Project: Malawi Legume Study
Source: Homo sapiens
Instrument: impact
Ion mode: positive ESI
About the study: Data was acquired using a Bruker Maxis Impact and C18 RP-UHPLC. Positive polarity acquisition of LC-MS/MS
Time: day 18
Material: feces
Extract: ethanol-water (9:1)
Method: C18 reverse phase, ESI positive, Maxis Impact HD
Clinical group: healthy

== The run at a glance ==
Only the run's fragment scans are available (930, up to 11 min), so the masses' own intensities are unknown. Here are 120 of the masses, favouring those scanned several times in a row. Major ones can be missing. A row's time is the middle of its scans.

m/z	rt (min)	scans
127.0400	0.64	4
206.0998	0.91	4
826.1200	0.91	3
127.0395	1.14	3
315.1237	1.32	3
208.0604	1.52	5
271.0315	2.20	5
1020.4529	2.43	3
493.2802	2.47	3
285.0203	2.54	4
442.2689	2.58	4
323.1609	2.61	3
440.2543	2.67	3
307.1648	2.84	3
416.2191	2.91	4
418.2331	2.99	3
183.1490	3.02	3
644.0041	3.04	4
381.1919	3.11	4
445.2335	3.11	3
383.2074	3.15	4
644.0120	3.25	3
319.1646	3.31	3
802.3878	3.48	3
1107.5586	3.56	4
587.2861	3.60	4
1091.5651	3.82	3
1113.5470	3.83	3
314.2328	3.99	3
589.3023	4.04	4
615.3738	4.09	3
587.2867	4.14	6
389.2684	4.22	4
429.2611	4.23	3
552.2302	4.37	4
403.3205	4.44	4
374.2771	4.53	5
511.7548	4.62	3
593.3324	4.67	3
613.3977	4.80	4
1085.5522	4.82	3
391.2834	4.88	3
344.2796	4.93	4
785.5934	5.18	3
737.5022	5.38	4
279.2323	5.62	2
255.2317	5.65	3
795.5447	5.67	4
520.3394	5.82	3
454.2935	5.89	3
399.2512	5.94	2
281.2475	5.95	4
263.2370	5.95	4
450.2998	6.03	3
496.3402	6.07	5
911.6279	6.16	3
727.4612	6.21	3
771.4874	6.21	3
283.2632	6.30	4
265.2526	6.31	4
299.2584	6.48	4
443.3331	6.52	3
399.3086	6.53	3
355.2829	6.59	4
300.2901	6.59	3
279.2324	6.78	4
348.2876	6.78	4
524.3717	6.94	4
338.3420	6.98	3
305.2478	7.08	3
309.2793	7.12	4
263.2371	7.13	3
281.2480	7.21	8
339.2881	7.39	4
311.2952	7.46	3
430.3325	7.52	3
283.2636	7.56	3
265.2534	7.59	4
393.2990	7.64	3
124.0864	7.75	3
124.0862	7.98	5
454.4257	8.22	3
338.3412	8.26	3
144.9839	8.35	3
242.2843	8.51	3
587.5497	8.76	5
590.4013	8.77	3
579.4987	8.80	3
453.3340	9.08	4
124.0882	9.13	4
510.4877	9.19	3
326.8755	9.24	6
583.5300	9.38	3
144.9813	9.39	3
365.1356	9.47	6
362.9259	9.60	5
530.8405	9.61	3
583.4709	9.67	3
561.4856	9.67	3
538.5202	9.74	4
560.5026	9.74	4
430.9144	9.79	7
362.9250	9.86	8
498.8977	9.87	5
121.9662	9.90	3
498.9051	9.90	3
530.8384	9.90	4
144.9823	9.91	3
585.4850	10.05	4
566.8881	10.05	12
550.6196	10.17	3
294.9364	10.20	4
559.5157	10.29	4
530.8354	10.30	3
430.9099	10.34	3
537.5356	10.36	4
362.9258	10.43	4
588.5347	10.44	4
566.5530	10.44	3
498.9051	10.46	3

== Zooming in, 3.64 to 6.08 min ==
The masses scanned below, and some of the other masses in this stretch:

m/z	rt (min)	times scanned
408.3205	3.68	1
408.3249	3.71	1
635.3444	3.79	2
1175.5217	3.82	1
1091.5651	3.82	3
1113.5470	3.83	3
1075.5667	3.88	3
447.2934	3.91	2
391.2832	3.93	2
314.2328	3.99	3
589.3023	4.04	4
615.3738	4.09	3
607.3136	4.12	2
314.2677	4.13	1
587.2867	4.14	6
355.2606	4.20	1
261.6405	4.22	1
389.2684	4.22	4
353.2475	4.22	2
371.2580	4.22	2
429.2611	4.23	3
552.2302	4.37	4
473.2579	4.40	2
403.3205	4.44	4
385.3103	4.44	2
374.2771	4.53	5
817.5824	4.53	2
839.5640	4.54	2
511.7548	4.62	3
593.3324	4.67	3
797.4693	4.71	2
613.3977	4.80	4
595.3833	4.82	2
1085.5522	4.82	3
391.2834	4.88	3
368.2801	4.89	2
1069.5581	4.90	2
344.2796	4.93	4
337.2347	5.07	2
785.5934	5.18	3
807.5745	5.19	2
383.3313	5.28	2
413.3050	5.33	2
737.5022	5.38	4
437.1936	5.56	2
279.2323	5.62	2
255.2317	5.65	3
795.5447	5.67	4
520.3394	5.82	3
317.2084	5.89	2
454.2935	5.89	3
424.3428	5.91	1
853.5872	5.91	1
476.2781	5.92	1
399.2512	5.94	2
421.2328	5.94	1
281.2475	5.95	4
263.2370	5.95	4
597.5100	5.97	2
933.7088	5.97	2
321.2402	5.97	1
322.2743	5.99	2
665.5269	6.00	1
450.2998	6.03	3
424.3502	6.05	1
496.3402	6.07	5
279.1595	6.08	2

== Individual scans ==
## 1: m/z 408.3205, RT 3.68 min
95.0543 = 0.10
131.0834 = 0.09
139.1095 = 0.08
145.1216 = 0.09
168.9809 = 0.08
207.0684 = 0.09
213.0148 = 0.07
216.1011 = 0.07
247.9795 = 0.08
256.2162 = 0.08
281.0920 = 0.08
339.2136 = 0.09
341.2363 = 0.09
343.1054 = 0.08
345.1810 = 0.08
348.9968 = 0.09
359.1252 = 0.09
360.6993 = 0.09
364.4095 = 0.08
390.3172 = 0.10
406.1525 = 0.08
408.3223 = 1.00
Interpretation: Tentative composition C23H42N3O3+. This scan alone may not settle the call.

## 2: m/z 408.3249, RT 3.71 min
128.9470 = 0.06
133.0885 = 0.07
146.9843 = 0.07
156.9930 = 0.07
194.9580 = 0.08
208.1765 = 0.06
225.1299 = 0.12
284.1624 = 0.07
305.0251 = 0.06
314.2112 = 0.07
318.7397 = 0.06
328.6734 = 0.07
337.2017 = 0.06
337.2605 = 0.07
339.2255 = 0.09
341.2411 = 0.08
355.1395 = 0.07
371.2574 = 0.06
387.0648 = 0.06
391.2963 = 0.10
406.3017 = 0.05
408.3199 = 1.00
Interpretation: Tentative composition C23H42N3O3+. This scan alone may not settle the call.

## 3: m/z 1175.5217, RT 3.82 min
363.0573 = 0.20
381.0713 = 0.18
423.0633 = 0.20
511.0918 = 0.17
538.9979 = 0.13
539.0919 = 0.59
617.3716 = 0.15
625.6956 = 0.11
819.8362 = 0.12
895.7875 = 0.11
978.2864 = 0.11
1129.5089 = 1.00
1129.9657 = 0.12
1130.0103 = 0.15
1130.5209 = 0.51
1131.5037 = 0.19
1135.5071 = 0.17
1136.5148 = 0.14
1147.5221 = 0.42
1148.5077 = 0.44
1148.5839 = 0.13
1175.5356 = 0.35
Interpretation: Neutral losses: HCN to 1148.5077, CO to 1147.5221.

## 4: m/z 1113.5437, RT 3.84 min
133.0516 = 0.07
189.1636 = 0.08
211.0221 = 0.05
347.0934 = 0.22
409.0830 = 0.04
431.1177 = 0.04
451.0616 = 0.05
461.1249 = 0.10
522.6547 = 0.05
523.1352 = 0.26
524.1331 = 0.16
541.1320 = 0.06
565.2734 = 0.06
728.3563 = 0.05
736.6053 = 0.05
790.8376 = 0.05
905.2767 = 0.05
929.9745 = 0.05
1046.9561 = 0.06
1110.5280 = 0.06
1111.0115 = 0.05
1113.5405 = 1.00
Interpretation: Tentative composition C53H86NaO23+.

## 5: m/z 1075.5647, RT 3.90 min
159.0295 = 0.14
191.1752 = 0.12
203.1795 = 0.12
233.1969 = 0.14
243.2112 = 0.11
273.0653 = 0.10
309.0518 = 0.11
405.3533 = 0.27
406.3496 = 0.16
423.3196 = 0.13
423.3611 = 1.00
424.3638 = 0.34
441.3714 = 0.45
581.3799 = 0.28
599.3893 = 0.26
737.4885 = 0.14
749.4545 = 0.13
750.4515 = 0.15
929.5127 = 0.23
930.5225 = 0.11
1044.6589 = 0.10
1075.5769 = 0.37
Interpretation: Likely CC1OC(OC2CC(C)(C)CC3C4=CCC5C6(C)CCC(OC7OC(C(=O)O)C(O)C(O)C7OC7OC(CO)C(O)C(O)C7OC7OCC(O)C(O)C7O)C(C)(CO)C6CCC5(C)C4(C)CCC23C)C(O)C(O)C1O or a close isomer (C53H86O22, [M+H]+). Estimated probability 0.74.
Structure candidates for C53H86O22 [M+H]+, most likely first:
- CC1OC(OC2CC(C)(C)CC3C4=CCC5C6(C)CCC(OC7OC(C(=O)O)C(O)C(O)C7OC7OC(CO)C(O)C(O)C7OC7OCC(O)C(O)C7O)C(C)(CO)C6CCC5(C)C4(C)CCC23C)C(O)C(O)C1O 14%
- CC1OC(OC2C(OC3C(OC4CCC5(C)C(CCC6(C)C5CC=C5C7CC(C)(C)CC(O)C7(C)CCC56C)C4(C)CO)OC(C(=O)O)C(O)C3O)OC(CO)C(O)C2OC2OCC(O)C(O)C2O)C(O)C(O)C1O 14%
- CC1OC(OC2C(OC3C(OC4CCC5(C)C(CCC6(C)C5CC=C5C7CC(C)(C)C(O)C(O)C7(C)CCC56C)C4(C)C)OC(C(=O)O)C(O)C3O)OC(CO)C(O)C2O)C(O)C(O)C1OC1OCC(O)C(O)C1O 4%
- CC1OC(OC2C(OC3C(OC4CCC5(C)C(CCC6(C)C5CC=C5C7CC(C)(C)CC(OC8OCC(O)C(O)C8O)C7(C)CCC56C)C4(C)CO)OC(C(=O)O)C(O)C3O)OC(CO)C(O)C2O)C(O)C(O)C1O 3%
- not listed 65%
Fragment ions:
- 159.0295 = C6H7O5+
- 203.1795 = C15H23+
- 243.2112 = C18H27+
- 405.3533 = C30H45+
- 423.3611 = C30H47O+
- 441.3714 = C30H49O2+
- 737.4885 = C41H69O11+
- 929.5127 = C47H77O18+
- 1075.5769 = C53H87O22+ (precursor)

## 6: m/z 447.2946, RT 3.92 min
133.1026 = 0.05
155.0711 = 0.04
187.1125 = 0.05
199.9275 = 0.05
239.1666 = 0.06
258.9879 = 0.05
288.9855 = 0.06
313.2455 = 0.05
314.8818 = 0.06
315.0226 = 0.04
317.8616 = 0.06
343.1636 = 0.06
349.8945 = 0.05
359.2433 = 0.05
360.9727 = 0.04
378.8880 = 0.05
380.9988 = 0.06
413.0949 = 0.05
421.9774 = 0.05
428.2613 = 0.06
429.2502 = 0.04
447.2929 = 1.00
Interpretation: Tentative composition C21H44NaO8+. Another ion of the same compound would help confirm this.

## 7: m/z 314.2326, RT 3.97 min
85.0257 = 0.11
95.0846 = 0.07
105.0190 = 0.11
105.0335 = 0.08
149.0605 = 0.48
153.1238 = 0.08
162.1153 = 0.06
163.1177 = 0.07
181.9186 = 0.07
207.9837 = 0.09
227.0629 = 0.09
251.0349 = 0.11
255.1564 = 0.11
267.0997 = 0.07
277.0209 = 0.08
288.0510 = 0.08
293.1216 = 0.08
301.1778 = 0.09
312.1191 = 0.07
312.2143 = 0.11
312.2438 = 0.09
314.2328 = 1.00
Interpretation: Tentative composition C17H32NO4+.

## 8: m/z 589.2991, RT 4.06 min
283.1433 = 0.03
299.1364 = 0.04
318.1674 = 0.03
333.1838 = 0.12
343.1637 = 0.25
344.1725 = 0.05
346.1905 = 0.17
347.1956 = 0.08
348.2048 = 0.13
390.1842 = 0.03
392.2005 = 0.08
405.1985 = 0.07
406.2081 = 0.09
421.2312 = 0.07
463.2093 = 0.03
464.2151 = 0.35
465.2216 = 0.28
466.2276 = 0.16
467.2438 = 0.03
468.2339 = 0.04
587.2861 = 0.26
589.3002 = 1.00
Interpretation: Ion C33H41N4O6+, likely [M+H]+ of C33H40N4O6; structure open. Estimated probability 0.95. Class: Tetrapyrroles and derivatives.
Structure candidates for C33H40N4O6 [M+H]+, most likely first:
- CC=C1C(=Cc2[nH]c(C=C3N=C(CC4NC(=O)C(CC)=C4C)C(C)=C3CCC(=O)O)c(CCC(=O)O)c2C)NC(=O)C1C (in silico) 12%
- not listed 88%
Fragment ions:
- 283.1433 = C17H19N2O2+
- 299.1364 = C12H19N4O5+
- 318.1674 = C13H24N3O6+
- 346.1905 = C22H24N3O+
- 390.1842 = C23H24N3O3+
- 463.2093 = C28H31O6+
- 465.2216 = C30H29N2O3+
- 589.3002 = C33H41N4O6+ (precursor)

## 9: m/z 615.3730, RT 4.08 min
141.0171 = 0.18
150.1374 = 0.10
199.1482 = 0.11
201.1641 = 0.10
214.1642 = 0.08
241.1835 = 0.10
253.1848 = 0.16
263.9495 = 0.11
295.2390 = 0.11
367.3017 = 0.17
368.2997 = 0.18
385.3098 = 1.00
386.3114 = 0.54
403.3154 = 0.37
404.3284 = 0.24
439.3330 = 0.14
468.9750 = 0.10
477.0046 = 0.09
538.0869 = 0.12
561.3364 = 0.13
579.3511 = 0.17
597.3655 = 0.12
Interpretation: Ion formula C32H55O11+; adduct and structure open. This scan alone may not settle the call.

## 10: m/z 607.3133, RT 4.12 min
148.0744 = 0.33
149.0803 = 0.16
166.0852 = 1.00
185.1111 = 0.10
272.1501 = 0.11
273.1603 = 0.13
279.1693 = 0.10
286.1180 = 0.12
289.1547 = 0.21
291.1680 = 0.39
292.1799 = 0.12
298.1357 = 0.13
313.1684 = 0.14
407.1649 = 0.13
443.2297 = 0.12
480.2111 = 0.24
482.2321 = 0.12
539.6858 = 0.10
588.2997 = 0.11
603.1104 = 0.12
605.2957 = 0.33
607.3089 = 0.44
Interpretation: Tentative composition C33H43N4O7+. This scan alone may not settle the call. Estimated probability 0.76.
Fragment ions:
- 272.1501 = C13H22NO5+
- 273.1603 = C16H21N2O2+
- 279.1693 = C15H23N2O3+
- 286.1180 = C15H16N3O3+
- 289.1547 = C16H21N2O3+
- 291.1680 = C11H23N4O5+
- 292.1799 = C19H22N3+
- 298.1357 = C20H16N3+
- 443.2297 = C23H31N4O5+
- 480.2111 = C26H30N3O6+
- 607.3089 = C33H43N4O7+ (precursor)

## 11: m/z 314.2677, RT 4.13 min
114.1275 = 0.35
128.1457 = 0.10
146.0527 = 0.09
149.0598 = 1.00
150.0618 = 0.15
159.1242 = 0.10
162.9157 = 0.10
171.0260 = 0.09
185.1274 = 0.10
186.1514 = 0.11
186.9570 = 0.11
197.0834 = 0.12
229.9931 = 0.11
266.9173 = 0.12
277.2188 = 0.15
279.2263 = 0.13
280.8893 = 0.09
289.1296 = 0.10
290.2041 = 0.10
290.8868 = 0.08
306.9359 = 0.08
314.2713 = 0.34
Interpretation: Ion formula C18H36NO3+; adduct and structure open. This scan alone may not settle the call.

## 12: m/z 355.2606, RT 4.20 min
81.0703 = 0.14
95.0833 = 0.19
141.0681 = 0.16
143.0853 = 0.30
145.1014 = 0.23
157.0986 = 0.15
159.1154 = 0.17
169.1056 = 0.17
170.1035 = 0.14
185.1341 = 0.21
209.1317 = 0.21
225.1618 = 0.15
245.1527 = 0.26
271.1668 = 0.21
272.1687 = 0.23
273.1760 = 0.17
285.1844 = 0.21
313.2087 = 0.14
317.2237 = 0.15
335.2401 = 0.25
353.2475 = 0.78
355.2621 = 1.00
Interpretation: Tentative composition C22H36NaO2+. Estimated probability 0.53.
Fragment ions:
- 81.0703 = C6H9+
- 143.0853 = C11H11+
- 145.1014 = C11H13+
- 185.1341 = C14H17+
- 271.1668 = C16H24NaO2+ (loss of C6H12)
- 285.1844 = C17H26NaO2+ (loss of C5H10)
- 355.2621 = C22H36NaO2+ (precursor)

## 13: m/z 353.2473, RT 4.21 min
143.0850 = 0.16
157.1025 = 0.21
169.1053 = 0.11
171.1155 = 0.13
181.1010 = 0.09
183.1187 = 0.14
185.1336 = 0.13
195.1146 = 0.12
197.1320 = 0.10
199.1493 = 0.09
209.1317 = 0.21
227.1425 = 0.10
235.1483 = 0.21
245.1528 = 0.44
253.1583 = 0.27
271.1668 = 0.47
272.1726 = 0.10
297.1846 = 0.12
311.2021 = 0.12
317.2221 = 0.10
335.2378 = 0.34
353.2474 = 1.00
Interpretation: Ion formula C24H33O2+; adduct and structure open. Estimated probability 1.00. Class: Steroids and steroid derivatives. May be an in-source fragment.
Fragment ions:
- 143.0850 = C11H11+
- 157.1025 = C12H13+
- 181.1010 = C14H13+
- 183.1187 = C14H15+
- 185.1336 = C14H17+
- 197.1320 = C15H17+
- 199.1493 = C15H19+
- 209.1317 = C16H17+
- 227.1425 = C16H19O+
- 235.1483 = C18H19+
- 245.1528 = C16H21O2+
- 253.1583 = C18H21O+
- 297.1846 = C20H25O2+ (loss of C4H8)
- 311.2021 = C21H27O2+ (loss of C3H6)
- 335.2378 = C24H31O+ (loss of H2O)
- 353.2474 = C24H33O2+ (precursor)

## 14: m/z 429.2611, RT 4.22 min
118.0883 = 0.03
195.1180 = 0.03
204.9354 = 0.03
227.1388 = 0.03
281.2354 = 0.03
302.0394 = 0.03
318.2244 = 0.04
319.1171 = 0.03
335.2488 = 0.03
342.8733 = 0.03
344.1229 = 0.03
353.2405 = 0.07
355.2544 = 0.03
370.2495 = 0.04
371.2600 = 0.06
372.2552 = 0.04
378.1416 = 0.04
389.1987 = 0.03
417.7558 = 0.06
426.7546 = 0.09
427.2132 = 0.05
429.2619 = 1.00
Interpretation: Tentative composition C24H38NaO5+. This scan alone may not settle the call.

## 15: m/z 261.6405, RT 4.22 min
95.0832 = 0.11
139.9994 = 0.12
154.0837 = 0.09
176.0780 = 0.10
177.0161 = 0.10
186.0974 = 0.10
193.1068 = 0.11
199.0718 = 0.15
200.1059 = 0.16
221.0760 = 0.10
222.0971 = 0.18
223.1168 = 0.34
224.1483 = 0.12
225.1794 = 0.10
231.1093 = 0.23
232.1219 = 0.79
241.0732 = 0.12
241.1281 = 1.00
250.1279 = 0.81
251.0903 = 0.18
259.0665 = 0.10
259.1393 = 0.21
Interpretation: Not annotated.

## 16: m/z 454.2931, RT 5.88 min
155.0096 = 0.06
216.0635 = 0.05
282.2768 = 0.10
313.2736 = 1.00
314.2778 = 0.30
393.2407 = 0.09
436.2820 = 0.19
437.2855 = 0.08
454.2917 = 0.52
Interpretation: Fragments are those of a lysophosphatidylethanolamine. Mass fits LPE 16:0, C21H44NO7P, as [M+H]+. Branching and the place of the chain on the backbone are not determined.
Fragment ions:
- 155.0096 = C3H8O5P+
- 216.0635 = C5H15NO6P+
- 313.2736 = C19H37O3+
- 393.2407 = C19H38O6P+ (loss of C2H7NO)
- 436.2820 = C21H43NO6P+ (loss of H2O)
- 454.2917 = C21H45NO7P+ (precursor)

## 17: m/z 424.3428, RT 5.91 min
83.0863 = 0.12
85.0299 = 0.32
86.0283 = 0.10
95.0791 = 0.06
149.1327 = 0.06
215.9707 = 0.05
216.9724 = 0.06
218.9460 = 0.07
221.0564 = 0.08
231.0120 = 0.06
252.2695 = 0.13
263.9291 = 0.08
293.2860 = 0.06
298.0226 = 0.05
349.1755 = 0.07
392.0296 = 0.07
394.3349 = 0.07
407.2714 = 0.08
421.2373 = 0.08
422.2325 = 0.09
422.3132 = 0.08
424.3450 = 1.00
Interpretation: Tentative composition C25H46NO4+.

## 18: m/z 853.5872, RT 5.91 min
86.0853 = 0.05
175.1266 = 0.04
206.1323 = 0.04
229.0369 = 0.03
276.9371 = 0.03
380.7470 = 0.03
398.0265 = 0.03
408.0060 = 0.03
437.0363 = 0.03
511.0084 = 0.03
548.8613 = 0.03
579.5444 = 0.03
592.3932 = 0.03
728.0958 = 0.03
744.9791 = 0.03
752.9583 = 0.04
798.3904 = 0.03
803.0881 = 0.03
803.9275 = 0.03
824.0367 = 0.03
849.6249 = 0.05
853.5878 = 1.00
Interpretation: Ion formula C42H86NaO15+; adduct and structure open. Another ion of the same compound would help confirm this.

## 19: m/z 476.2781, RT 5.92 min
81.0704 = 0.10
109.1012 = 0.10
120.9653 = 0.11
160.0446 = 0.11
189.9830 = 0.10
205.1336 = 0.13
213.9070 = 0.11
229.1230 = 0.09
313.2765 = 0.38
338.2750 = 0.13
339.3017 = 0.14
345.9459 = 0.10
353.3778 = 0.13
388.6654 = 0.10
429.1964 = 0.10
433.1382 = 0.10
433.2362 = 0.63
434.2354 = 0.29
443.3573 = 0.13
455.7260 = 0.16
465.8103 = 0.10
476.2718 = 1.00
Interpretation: Elutes with scan 16, and together they fit one molecule, C21H44NO7P, as [M+H]+ there and [M+Na]+ here. The ion is then C21H44NNaO7P+.

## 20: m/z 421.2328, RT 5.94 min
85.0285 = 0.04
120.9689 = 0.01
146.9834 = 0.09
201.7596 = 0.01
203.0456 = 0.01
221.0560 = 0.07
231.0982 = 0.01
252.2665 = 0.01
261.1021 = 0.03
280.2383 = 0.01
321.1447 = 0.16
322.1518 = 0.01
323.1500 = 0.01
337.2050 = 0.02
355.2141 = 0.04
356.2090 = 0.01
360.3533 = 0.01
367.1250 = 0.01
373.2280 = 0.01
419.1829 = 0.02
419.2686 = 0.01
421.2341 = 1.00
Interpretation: Tentatively Tri(butoxyethyl)phosphate, CCCCOCCOP(=O)(OCCOCCCC)OCCOCCCC or a related isomer (C18H39O7P, [M+Na]+). Estimated probability 0.67. Class: Organic phosphoric acids and derivatives.
Structure candidates for C18H39O7P [M+Na]+, most likely first:
- Tri(butoxyethyl)phosphate, CCCCOCCOP(=O)(OCCOCCCC)OCCOCCCC 43%
- tris[2-(2-methylpropoxy)ethyl] phosphate, CC(C)COCCOP(=O)(OCCOCC(C)C)OCCOCC(C)C 16%
- tris[2-[(2-methylpropan-2-yl)oxy]ethyl] phosphate, CC(C)(C)OCCOP(=O)(OCCOC(C)(C)C)OCCOC(C)(C)C 6%
- tris[1-(2-methylpropoxy)ethyl] phosphate, CC(C)COC(C)OP(=O)(OC(C)OCC(C)C)OC(C)OCC(C)C 4%
- not listed 31%
Fragment ions:
- 85.0285 = C4H5O2+
- 120.9689 = C2H2O4P+
- 221.0560 = C6H15NaO5P+
- 321.1447 = C12H27NaO6P+
- 421.2341 = C18H39NaO7P+ (precursor)

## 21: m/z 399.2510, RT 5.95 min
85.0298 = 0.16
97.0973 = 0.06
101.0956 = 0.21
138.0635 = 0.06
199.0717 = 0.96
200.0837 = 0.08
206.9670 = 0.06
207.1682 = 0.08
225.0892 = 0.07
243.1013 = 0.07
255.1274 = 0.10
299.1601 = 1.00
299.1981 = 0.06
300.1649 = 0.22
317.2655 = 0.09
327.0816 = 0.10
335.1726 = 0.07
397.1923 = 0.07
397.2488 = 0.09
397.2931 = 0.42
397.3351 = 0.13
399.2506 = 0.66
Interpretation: Appears at about the same time as scan 20, and together they fit one molecule, C18H39O7P, as [M+Na]+ there and [M+H]+ here. The ion is then C18H40O7P+.

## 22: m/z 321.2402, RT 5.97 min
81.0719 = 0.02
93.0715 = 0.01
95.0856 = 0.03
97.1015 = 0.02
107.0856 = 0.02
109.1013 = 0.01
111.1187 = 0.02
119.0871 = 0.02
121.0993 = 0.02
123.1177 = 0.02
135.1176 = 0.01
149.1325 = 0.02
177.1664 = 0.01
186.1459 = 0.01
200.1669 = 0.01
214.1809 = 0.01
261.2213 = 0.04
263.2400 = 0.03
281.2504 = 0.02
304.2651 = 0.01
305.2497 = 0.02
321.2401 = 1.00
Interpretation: Small ions: 149.1325 C11H17+, 123.1177 C9H15+, 119.0871 C9H11+, 109.1013 C8H13+, 107.0856 C8H11+, 97.1015 C7H13+, 95.0856 C7H11+.

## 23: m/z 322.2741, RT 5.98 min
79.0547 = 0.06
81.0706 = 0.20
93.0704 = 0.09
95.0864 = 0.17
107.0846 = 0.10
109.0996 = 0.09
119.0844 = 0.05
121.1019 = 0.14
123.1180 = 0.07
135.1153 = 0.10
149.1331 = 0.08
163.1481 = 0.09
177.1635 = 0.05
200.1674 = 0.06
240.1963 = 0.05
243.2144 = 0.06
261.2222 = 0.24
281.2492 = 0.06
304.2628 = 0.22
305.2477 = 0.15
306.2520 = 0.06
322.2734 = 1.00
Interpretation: A weak lead: NAE 18:3, C20H35NO2, [M+H]+. Estimated probability 0.56.
Fragment ions:
- 79.0547 = C6H7+
- 81.0706 = C6H9+
- 93.0704 = C7H9+
- 95.0864 = C7H11+
- 107.0846 = C8H11+
- 121.1019 = C9H13+
- 123.1180 = C9H15+
- 149.1331 = C11H17+
- 163.1481 = C12H19+
- 177.1635 = C13H21+
- 240.1963 = C14H26NO2+ (loss of C6H10)
- 261.2222 = C18H29O+ (loss of C2H7NO)
- 281.2492 = C18H33O2+ (loss of C2H3N)
- 304.2628 = C20H34NO+ (loss of H2O)
- 305.2477 = C20H33O2+ (loss of NH3)
- 322.2734 = C20H36NO2+ (precursor)

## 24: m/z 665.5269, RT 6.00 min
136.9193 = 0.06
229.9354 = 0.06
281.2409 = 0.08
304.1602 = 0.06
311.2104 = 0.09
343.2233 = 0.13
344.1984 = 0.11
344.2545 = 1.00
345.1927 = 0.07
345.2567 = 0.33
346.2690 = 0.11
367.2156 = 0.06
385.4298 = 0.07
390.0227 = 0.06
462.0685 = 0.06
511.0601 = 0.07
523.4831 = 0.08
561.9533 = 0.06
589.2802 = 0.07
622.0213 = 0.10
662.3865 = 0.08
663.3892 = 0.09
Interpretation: Elutes with scan 23, and the two masses fit one molecule, C20H35NO2, as [M+H]+ there and [2M+Na]+ here. The ion is then C40H70N2NaO4+.
Fragment ions:
- 343.2233 = C20H32NaO3+
- 344.2545 = C20H35NNaO2+

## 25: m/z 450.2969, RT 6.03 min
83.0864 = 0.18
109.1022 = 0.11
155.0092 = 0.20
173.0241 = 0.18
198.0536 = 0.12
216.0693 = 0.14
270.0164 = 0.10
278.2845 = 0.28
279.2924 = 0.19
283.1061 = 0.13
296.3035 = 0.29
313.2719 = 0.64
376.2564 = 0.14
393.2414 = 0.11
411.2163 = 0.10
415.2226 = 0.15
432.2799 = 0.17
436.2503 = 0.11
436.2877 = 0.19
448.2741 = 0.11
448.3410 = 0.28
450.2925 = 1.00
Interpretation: Small ions: 109.1022 C8H13+, 83.0864 C6H11+.

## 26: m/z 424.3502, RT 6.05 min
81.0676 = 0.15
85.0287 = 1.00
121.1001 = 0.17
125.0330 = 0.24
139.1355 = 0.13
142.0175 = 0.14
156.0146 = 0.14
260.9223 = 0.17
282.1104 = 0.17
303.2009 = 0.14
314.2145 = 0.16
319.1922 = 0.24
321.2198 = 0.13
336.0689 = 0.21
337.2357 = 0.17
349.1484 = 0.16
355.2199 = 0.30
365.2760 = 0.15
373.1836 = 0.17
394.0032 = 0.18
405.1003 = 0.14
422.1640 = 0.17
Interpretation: Neutral losses: C3H9N to 365.2760. Small ions: 85.0287 C4H5O2+.

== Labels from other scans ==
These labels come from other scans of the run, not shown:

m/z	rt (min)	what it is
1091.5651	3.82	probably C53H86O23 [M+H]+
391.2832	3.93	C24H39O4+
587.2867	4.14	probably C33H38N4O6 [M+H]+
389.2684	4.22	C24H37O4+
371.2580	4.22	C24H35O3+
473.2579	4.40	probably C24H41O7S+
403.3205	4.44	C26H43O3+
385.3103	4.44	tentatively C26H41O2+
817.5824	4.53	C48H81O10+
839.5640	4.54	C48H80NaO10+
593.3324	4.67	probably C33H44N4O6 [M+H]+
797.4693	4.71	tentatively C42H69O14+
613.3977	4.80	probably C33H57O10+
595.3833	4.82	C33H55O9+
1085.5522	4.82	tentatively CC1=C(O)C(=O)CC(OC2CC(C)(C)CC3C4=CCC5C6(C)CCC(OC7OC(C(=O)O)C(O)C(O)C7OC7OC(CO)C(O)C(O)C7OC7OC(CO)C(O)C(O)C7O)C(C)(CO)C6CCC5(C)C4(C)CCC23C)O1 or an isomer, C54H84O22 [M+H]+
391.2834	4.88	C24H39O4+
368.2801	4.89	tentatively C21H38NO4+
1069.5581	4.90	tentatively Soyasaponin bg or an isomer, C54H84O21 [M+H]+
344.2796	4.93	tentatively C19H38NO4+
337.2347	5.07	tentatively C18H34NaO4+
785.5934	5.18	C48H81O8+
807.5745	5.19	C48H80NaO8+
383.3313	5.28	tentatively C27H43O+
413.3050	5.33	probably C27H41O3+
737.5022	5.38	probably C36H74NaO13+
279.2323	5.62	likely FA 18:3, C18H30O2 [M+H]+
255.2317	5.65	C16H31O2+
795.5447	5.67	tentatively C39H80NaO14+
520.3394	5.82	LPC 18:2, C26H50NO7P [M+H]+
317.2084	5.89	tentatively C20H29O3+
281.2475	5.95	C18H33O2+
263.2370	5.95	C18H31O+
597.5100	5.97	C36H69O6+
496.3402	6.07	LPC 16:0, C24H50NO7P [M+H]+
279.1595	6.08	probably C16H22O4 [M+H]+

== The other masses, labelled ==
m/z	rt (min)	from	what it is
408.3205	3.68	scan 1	tentatively C23H42N3O3+
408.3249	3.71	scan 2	tentatively C23H42N3O3+
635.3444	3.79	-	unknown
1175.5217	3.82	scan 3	unknown
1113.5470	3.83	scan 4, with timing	probably [M+Na]+ of the molecule that gives 1091.5651 (C53H86O23)
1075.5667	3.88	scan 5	likely CC1OC(OC2CC(C)(C)CC3C4=CCC5C6(C)CCC(OC7OC(C(=O)O)C(O)C(O)C7OC7OC(CO)C(O)C(O)C7OC7OCC(O)C(O)C7O)C(C)(CO)C6CCC5(C)C4(C)CCC23C)C(O)C(O)C1O or an isomer, C53H86O22 [M+H]+
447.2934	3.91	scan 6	tentatively C21H44NaO8+
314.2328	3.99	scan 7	tentatively C17H32NO4+
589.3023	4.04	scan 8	probably C33H40N4O6 [M+H]+
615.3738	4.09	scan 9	probably C32H55O11+
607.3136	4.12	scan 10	tentatively C33H43N4O7+
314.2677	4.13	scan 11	probably C18H36NO3+
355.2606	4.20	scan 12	tentatively C22H36NaO2+
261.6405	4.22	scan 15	unknown
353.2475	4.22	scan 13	C24H33O2+
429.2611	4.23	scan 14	tentatively C24H38NaO5+
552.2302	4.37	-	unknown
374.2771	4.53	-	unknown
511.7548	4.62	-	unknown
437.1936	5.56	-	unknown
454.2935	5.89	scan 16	LPE 16:0, C21H44NO7P [M+H]+
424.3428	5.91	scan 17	tentatively C25H46NO4+
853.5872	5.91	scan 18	probably C42H86NaO15+
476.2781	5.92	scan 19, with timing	probably [M+Na]+ of the molecule that gives 454.2935 (LPE 16:0)
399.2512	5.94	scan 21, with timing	probably [M+H]+ of the molecule that gives 421.2328 (tentatively Tri(butoxyethyl)phosphate or an isomer), usually a lab contaminant
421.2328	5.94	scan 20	tentatively Tri(butoxyethyl)phosphate or an isomer, C18H39O7P [M+Na]+, usually a lab contaminant
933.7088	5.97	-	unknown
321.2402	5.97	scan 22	unknown
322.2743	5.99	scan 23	tentatively NAE 18:3, C20H35NO2 [M+H]+
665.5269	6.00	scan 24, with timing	probably [2M+Na]+ of the molecule that gives 322.2743 (tentatively NAE 18:3)
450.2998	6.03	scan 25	unknown
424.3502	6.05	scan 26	unknown

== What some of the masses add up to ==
- At 3.82 min, 2 masses probably come from one molecule, C53H86O23: 1091.5651 [M+H]+ and 1113.5470 [M+Na]+.
- At 5.89 min, 2 masses probably come from one molecule, LPE 16:0 (C21H44NO7P): 454.2935 [M+H]+ and 476.2781 [M+Na]+.
- At 5.94 min, 2 masses probably come from one molecule, tentatively Tri(butoxyethyl)phosphate or an isomer (C18H39O7P), usually a lab contaminant: 421.2328 [M+Na]+ and 399.2512 [M+H]+.
- At 5.99 min, 2 masses probably come from one molecule, tentatively NAE 18:3 (C20H35NO2): 322.2743 [M+H]+ and 665.5269 [2M+Na]+.